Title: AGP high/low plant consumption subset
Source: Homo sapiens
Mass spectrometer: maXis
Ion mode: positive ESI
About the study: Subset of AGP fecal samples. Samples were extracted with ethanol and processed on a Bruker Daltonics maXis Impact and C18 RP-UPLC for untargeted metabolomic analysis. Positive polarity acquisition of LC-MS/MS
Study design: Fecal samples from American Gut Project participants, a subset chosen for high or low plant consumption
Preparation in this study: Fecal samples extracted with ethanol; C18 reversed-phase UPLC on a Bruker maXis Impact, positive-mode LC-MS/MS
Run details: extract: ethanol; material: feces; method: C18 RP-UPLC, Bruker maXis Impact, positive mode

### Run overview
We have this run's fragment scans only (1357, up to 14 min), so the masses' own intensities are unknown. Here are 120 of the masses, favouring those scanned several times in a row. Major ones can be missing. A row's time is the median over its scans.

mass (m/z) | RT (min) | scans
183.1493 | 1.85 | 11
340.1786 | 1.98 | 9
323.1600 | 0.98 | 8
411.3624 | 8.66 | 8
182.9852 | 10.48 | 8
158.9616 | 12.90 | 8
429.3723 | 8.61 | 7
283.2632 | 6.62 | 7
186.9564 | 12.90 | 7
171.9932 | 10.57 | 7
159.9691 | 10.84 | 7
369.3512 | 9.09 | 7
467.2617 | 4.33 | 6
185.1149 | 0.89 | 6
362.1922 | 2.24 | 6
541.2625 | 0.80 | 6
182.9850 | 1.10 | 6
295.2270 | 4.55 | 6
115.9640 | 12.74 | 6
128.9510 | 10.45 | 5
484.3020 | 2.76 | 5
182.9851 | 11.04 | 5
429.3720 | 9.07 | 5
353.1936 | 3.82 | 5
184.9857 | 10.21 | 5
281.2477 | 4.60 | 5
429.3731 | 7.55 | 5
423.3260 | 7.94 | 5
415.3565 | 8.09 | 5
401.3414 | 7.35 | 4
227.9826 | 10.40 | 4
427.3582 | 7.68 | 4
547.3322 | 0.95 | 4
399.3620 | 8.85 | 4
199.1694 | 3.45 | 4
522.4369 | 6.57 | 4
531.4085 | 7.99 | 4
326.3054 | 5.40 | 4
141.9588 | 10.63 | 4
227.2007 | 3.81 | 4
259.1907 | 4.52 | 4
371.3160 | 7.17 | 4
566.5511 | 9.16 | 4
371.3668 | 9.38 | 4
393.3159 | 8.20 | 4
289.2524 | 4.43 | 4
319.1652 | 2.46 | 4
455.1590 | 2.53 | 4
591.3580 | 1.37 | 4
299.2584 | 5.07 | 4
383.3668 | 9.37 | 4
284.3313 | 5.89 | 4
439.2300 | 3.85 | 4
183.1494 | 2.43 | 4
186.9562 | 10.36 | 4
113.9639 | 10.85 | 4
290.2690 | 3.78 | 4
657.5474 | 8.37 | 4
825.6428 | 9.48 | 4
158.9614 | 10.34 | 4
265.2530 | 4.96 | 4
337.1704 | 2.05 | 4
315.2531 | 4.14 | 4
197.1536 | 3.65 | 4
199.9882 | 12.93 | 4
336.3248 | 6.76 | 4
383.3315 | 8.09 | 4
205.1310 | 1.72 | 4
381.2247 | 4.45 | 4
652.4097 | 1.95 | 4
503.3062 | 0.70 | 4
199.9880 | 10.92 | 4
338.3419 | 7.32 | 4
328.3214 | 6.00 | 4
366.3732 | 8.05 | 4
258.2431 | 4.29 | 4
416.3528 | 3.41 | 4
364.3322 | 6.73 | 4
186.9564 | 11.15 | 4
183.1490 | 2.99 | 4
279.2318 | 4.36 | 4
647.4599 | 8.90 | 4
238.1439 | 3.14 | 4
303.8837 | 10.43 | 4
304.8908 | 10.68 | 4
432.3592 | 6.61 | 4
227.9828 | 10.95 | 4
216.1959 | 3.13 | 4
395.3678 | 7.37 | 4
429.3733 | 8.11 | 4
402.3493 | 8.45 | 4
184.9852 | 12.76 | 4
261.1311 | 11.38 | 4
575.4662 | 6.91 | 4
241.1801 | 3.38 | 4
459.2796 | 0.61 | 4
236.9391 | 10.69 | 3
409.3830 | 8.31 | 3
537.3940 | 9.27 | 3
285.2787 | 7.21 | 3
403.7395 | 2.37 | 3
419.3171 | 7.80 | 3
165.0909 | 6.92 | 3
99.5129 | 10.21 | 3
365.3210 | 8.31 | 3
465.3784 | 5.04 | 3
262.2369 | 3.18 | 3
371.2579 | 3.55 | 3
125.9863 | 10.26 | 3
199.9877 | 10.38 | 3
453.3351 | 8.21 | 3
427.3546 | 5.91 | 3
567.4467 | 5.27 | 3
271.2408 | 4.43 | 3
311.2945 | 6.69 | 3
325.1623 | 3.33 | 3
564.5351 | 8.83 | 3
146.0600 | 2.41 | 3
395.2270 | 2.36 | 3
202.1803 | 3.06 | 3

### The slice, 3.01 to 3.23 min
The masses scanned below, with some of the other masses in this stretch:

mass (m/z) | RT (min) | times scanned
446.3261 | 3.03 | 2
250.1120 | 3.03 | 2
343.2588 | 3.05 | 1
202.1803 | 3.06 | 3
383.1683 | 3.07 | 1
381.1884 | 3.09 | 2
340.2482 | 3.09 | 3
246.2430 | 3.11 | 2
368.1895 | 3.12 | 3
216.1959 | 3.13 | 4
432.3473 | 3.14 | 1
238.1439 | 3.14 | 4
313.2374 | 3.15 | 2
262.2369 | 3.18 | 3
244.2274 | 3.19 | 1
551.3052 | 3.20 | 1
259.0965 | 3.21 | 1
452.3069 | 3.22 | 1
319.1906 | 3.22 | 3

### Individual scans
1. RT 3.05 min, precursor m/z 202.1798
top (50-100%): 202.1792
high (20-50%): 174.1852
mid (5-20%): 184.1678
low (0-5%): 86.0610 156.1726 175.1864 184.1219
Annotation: Likely formula C11H23NO2 ([M+H]+, ion C11H24NO2+). A better scan would help confirm this. Estimated probability 0.88.
Annotated peaks: 174.1852 = C10H24NO+ (CO lost); 202.1792 = precursor

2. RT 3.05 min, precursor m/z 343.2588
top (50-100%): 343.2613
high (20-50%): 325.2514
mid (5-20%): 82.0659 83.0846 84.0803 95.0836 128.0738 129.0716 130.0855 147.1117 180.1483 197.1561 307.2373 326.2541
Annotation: Tentative composition C18H35N2O4+.

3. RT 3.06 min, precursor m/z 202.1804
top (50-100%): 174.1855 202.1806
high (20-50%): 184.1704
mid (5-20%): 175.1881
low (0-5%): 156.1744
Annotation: The ion is C11H24NO2+. Estimated probability 1.00.
Annotated peaks: 174.1855 = C10H24NO+ (CO lost); 184.1704 = C11H22NO+ (H2O lost); 202.1806 = precursor

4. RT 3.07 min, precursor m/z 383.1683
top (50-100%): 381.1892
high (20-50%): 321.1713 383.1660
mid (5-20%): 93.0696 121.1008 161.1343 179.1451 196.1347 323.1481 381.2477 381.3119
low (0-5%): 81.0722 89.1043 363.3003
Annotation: Tentative composition C17H28NaO8+. A better scan would help confirm this.

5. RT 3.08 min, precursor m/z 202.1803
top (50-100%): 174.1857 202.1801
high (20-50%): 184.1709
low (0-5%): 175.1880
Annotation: Likely formula C11H23NO2 ([M+H]+, ion C11H24NO2+). A better scan would help confirm this. Estimated probability 0.88.
Annotated peaks: 174.1857 = C10H24NO+ (CO lost); 202.1801 = precursor

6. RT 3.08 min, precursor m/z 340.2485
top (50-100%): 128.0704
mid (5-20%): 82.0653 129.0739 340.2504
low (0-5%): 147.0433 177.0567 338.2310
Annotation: Tentative composition C19H34NO4+. Estimated probability 0.68.
Annotated peaks: 82.0653 = C5H8N+; 128.0704 = C6H10NO2+; 340.2504 = precursor

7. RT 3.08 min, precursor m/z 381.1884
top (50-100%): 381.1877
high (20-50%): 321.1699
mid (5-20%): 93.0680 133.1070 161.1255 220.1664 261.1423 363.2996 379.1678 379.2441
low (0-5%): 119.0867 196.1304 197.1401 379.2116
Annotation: Tentative composition C18H30NaO7+.

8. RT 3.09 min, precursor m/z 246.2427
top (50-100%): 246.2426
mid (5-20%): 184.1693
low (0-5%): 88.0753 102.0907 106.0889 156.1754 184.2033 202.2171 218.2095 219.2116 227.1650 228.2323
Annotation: The ion is C14H32NO2+. Estimated probability 0.99. Likely class: Fatty Acyls.
Annotated peaks: 88.0753 = C4H10NO+ (C10H22O lost); 102.0907 = C5H12NO+ (C9H20O lost); 156.1754 = C10H22N+ (C4H10O2 lost); 184.1693 = C11H22NO+; 202.2171 = C12H28NO+ (C2H4O lost); 228.2323 = C14H30NO+ (H2O lost); 246.2426 = precursor

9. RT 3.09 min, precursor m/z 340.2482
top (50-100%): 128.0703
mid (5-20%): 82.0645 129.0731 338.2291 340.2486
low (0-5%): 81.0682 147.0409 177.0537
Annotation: Likely formula C19H33NO4 ([M+H]+, ion C19H34NO4+). A better scan would help confirm this. Estimated probability 0.72.
Annotated peaks: 82.0645 = C5H8N+; 128.0703 = C6H10NO2+; 340.2486 = precursor

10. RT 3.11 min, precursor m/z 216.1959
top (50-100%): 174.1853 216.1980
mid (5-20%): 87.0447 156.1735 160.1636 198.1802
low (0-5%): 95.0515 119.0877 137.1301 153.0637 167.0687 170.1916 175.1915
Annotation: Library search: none. Tentative formulas, best first: C12H26NO2+, score 0.45. Neutral losses: C2H2O to 174.1853. Low-mass fragments fit 174.1853 C10H24NO+, 87.0447 C4H7O2+.

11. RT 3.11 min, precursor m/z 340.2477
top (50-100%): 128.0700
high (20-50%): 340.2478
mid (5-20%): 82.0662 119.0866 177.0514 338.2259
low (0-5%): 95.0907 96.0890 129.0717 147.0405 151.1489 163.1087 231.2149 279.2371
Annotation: Likely formula C19H33NO4 ([M+H]+, ion C19H34NO4+). Estimated probability 0.77.
Annotated peaks: 82.0662 = C5H8N+; 128.0700 = C6H10NO2+; 340.2478 = precursor

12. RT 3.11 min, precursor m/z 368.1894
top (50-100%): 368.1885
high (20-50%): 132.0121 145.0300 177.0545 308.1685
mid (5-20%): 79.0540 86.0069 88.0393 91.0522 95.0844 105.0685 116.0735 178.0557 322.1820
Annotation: Likely formula C19H29NO4S ([M+H]+, ion C19H30NO4S+). A better scan would help confirm this. Estimated probability 0.82.
Annotated peaks: 79.0540 = C6H7+; 86.0069 = C3H4NS+; 88.0393 = C3H6NO2+; 132.0121 = C4H6NO2S+; 177.0545 = C10H9O3+ (C9H21NOS lost); 308.1685 = C17H26NO2S+ (C2H4O2 lost); 368.1885 = precursor

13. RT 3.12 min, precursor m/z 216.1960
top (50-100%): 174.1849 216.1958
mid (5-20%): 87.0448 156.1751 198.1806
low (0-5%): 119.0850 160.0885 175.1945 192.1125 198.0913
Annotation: Tentative composition C12H26NO2+. A better scan would help confirm this. Estimated probability 0.77.
Annotated peaks: 87.0448 = C4H7O2+ (C8H19N lost); 156.1751 = C10H22N+ (C2H4O2 lost); 174.1849 = C10H24NO+ (C2H2O lost); 216.1958 = precursor

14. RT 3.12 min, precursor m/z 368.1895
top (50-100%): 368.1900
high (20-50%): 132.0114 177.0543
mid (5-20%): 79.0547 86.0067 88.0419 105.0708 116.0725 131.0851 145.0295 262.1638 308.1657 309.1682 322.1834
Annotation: Likely formula C19H29NO4S ([M+H]+, ion C19H30NO4S+). Estimated probability 0.87.
Annotated peaks: 79.0547 = C6H7+; 86.0067 = C3H4NS+; 105.0708 = C8H9+; 131.0851 = C10H11+; 132.0114 = C4H6NO2S+; 145.0295 = C9H5O2+; 177.0543 = C10H9O3+ (C9H21NOS lost); 262.1638 = C16H24NS+ (C3H6O4 lost); 322.1834 = C18H28NO2S+ (CH2O2 lost); 368.1900 = precursor

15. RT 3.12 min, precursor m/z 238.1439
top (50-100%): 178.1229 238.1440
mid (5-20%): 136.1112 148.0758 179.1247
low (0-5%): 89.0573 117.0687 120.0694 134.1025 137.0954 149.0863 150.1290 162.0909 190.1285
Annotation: Likely formula C13H19NO3 ([M+H]+, ion C13H20NO3+). A better scan would help confirm this. Estimated probability 0.83.
Annotated peaks: 136.1112 = C9H14N+ (C4H6O3 lost); 137.0954 = C9H13O+ (C4H7NO2 lost); 148.0758 = C9H10NO+ (C4H10O2 lost); 162.0909 = C10H12NO+ (C3H8O2 lost); 178.1229 = C11H16NO+ (C2H4O2 lost); 238.1440 = precursor

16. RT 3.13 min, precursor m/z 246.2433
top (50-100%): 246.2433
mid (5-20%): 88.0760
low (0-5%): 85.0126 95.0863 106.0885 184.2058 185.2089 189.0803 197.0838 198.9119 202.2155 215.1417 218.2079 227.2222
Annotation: Tentative composition C14H32NO2+.

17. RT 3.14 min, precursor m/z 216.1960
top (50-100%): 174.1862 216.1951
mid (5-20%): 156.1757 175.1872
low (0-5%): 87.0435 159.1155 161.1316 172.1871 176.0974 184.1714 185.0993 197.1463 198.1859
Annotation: Tentative composition C12H26NO2+. A better scan would help confirm this. Estimated probability 0.77.
Annotated peaks: 87.0435 = C4H7O2+ (C8H19N lost); 156.1757 = C10H22N+ (C2H4O2 lost); 174.1862 = C10H24NO+ (C2H2O lost); 216.1951 = precursor

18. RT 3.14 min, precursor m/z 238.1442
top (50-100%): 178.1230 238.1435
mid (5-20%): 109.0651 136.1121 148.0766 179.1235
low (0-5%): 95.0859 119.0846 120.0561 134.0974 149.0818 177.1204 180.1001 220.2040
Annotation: Likely formula C13H19NO3 ([M+H]+, ion C13H20NO3+). A better scan would help confirm this. Estimated probability 0.82.
Annotated peaks: 95.0859 = C7H11+ (C6H9NO3 lost); 109.0651 = C7H9O+ (C6H11NO2 lost); 136.1121 = C9H14N+ (C4H6O3 lost); 148.0766 = C9H10NO+ (C4H10O2 lost); 178.1230 = C11H16NO+ (C2H4O2 lost); 238.1435 = precursor

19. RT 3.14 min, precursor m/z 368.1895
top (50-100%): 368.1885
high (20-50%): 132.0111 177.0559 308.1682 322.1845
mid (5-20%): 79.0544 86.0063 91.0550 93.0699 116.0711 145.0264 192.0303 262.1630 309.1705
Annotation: Likely formula C19H29NO4S ([M+H]+, ion C19H30NO4S+). Estimated probability 0.85.
Annotated peaks: 79.0544 = C6H7+; 86.0063 = C3H4NS+; 91.0550 = C7H7+; 93.0699 = C7H9+; 116.0711 = C5H10NO2+; 132.0111 = C4H6NO2S+; 262.1630 = C16H24NS+ (C3H6O4 lost); 308.1682 = C17H26NO2S+ (C2H4O2 lost); 322.1845 = C18H28NO2S+ (CH2O2 lost); 368.1885 = precursor

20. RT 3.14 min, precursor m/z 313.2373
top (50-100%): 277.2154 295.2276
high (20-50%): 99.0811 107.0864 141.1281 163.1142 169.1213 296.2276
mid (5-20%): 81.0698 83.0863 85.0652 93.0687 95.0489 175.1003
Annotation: The ion is C18H33O4+. Estimated probability 0.96.
Annotated peaks: 81.0698 = C6H9+; 83.0863 = C6H11+; 85.0652 = C5H9O+; 95.0489 = C6H7O+; 99.0811 = C6H11O+; 107.0864 = C8H11+; 141.1281 = C9H17O+ (C9H16O3 lost); 277.2154 = C18H29O2+ (2 H2O lost); 295.2276 = C18H31O3+ (H2O lost)

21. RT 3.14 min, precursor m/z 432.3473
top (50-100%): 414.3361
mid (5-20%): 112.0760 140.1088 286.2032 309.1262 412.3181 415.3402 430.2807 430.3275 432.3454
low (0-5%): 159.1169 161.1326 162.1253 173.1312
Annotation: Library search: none. Tentative formulas, best first: C27H46NO3+, score 0.89. Top candidate: [M+H]+ of C27H45NO3. Assuming C27H46NO3+: assigned product ions: 414.3361 C27H44NO2+, 112.0760 C6H10NO+. Neutral losses: H2O to 414.3361.

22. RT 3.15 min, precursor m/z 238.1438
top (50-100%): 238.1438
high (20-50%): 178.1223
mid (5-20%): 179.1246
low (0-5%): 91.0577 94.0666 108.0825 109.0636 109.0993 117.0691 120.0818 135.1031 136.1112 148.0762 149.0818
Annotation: Likely formula C13H19NO3 ([M+H]+, ion C13H20NO3+). A better scan would help confirm this. Estimated probability 0.82.
Annotated peaks: 120.0818 = C8H10N+ (C5H10O3 lost); 136.1112 = C9H14N+ (C4H6O3 lost); 148.0762 = C9H10NO+ (C4H10O2 lost); 178.1223 = C11H16NO+ (C2H4O2 lost); 238.1438 = precursor

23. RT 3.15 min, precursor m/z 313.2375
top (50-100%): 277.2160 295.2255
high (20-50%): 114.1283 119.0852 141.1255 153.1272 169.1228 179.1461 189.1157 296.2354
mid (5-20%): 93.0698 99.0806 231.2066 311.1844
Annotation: The ion is C18H33O4+.

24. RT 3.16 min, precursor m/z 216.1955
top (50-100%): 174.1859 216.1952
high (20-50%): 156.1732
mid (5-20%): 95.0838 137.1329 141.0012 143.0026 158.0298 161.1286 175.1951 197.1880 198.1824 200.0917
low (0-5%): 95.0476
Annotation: Likely formula C12H25NO2 ([M+H]+, ion C12H26NO2+). Estimated probability 0.93. Likely class: Carboxylic acids and derivatives. A better scan would help confirm this.
Ranked candidates for C12H25NO2 [M+H]+: 18% CCCCCCCCN(CCO)C(C)=O (in silico); 82% something else
Annotated peaks: 137.1329 = C10H17+; 174.1859 = C10H24NO+ (C2H2O lost); 216.1952 = precursor

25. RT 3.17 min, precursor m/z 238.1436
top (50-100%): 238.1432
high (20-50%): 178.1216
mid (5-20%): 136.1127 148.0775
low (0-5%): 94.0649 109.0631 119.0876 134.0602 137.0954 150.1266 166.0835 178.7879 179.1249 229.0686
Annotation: The ion is C13H20NO3+. A better scan would help confirm this.

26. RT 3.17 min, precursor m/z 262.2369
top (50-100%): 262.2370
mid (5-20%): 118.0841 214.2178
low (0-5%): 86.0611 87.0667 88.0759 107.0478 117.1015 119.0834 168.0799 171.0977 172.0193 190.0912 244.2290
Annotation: Tentative composition C14H32NO3+.

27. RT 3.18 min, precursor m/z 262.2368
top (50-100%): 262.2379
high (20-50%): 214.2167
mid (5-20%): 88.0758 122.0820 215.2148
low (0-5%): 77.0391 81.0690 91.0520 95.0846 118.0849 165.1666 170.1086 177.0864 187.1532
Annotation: Tentative composition C14H32NO3+. Estimated probability 0.53.
Annotated peaks: 77.0391 = C6H5+; 81.0690 = C6H9+; 88.0758 = C4H10NO+ (C10H22O2 lost); 95.0846 = C7H11+; 122.0820 = C4H12NO3+ (C10H20 lost); 214.2167 = C13H28NO+ (CH4O2 lost); 262.2379 = precursor

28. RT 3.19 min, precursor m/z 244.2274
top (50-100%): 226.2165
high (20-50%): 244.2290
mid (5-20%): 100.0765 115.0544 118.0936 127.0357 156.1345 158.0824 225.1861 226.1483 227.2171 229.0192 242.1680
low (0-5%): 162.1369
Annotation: Tentative composition C14H30NO2+. This ion alone may not settle the call. Estimated probability 0.71.
Annotated peaks: 100.0765 = C5H10NO+ (C9H20O lost); 226.2165 = C14H28NO+ (H2O lost); 244.2290 = precursor

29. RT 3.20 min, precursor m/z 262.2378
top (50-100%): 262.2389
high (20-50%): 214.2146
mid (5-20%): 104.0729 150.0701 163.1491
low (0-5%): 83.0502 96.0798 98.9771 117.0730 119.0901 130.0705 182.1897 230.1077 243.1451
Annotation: Tentative composition C14H32NO3+. A better scan would help confirm this.

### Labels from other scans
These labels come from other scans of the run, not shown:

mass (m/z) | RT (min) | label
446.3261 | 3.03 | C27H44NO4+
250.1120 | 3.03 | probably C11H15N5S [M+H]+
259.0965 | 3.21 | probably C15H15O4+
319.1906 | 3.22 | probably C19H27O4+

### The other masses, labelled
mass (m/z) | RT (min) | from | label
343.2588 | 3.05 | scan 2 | tentatively C18H35N2O4+
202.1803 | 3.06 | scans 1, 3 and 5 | probably C11H23NO2 [M+H]+
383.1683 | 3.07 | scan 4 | tentatively C17H28NaO8+
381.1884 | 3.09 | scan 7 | tentatively C18H30NaO7+
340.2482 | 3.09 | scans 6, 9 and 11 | probably C19H33NO4 [M+H]+
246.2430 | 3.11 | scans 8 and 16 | C14H32NO2+
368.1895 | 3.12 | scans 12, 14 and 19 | probably C19H29NO4S [M+H]+
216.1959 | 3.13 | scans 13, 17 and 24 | probably C12H25NO2 [M+H]+
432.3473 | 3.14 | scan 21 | no label
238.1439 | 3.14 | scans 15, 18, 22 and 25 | probably C13H19NO3 [M+H]+
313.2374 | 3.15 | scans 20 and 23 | C18H33O4+
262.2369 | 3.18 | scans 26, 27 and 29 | tentatively C14H32NO3+
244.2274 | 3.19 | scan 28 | tentatively C14H30NO2+
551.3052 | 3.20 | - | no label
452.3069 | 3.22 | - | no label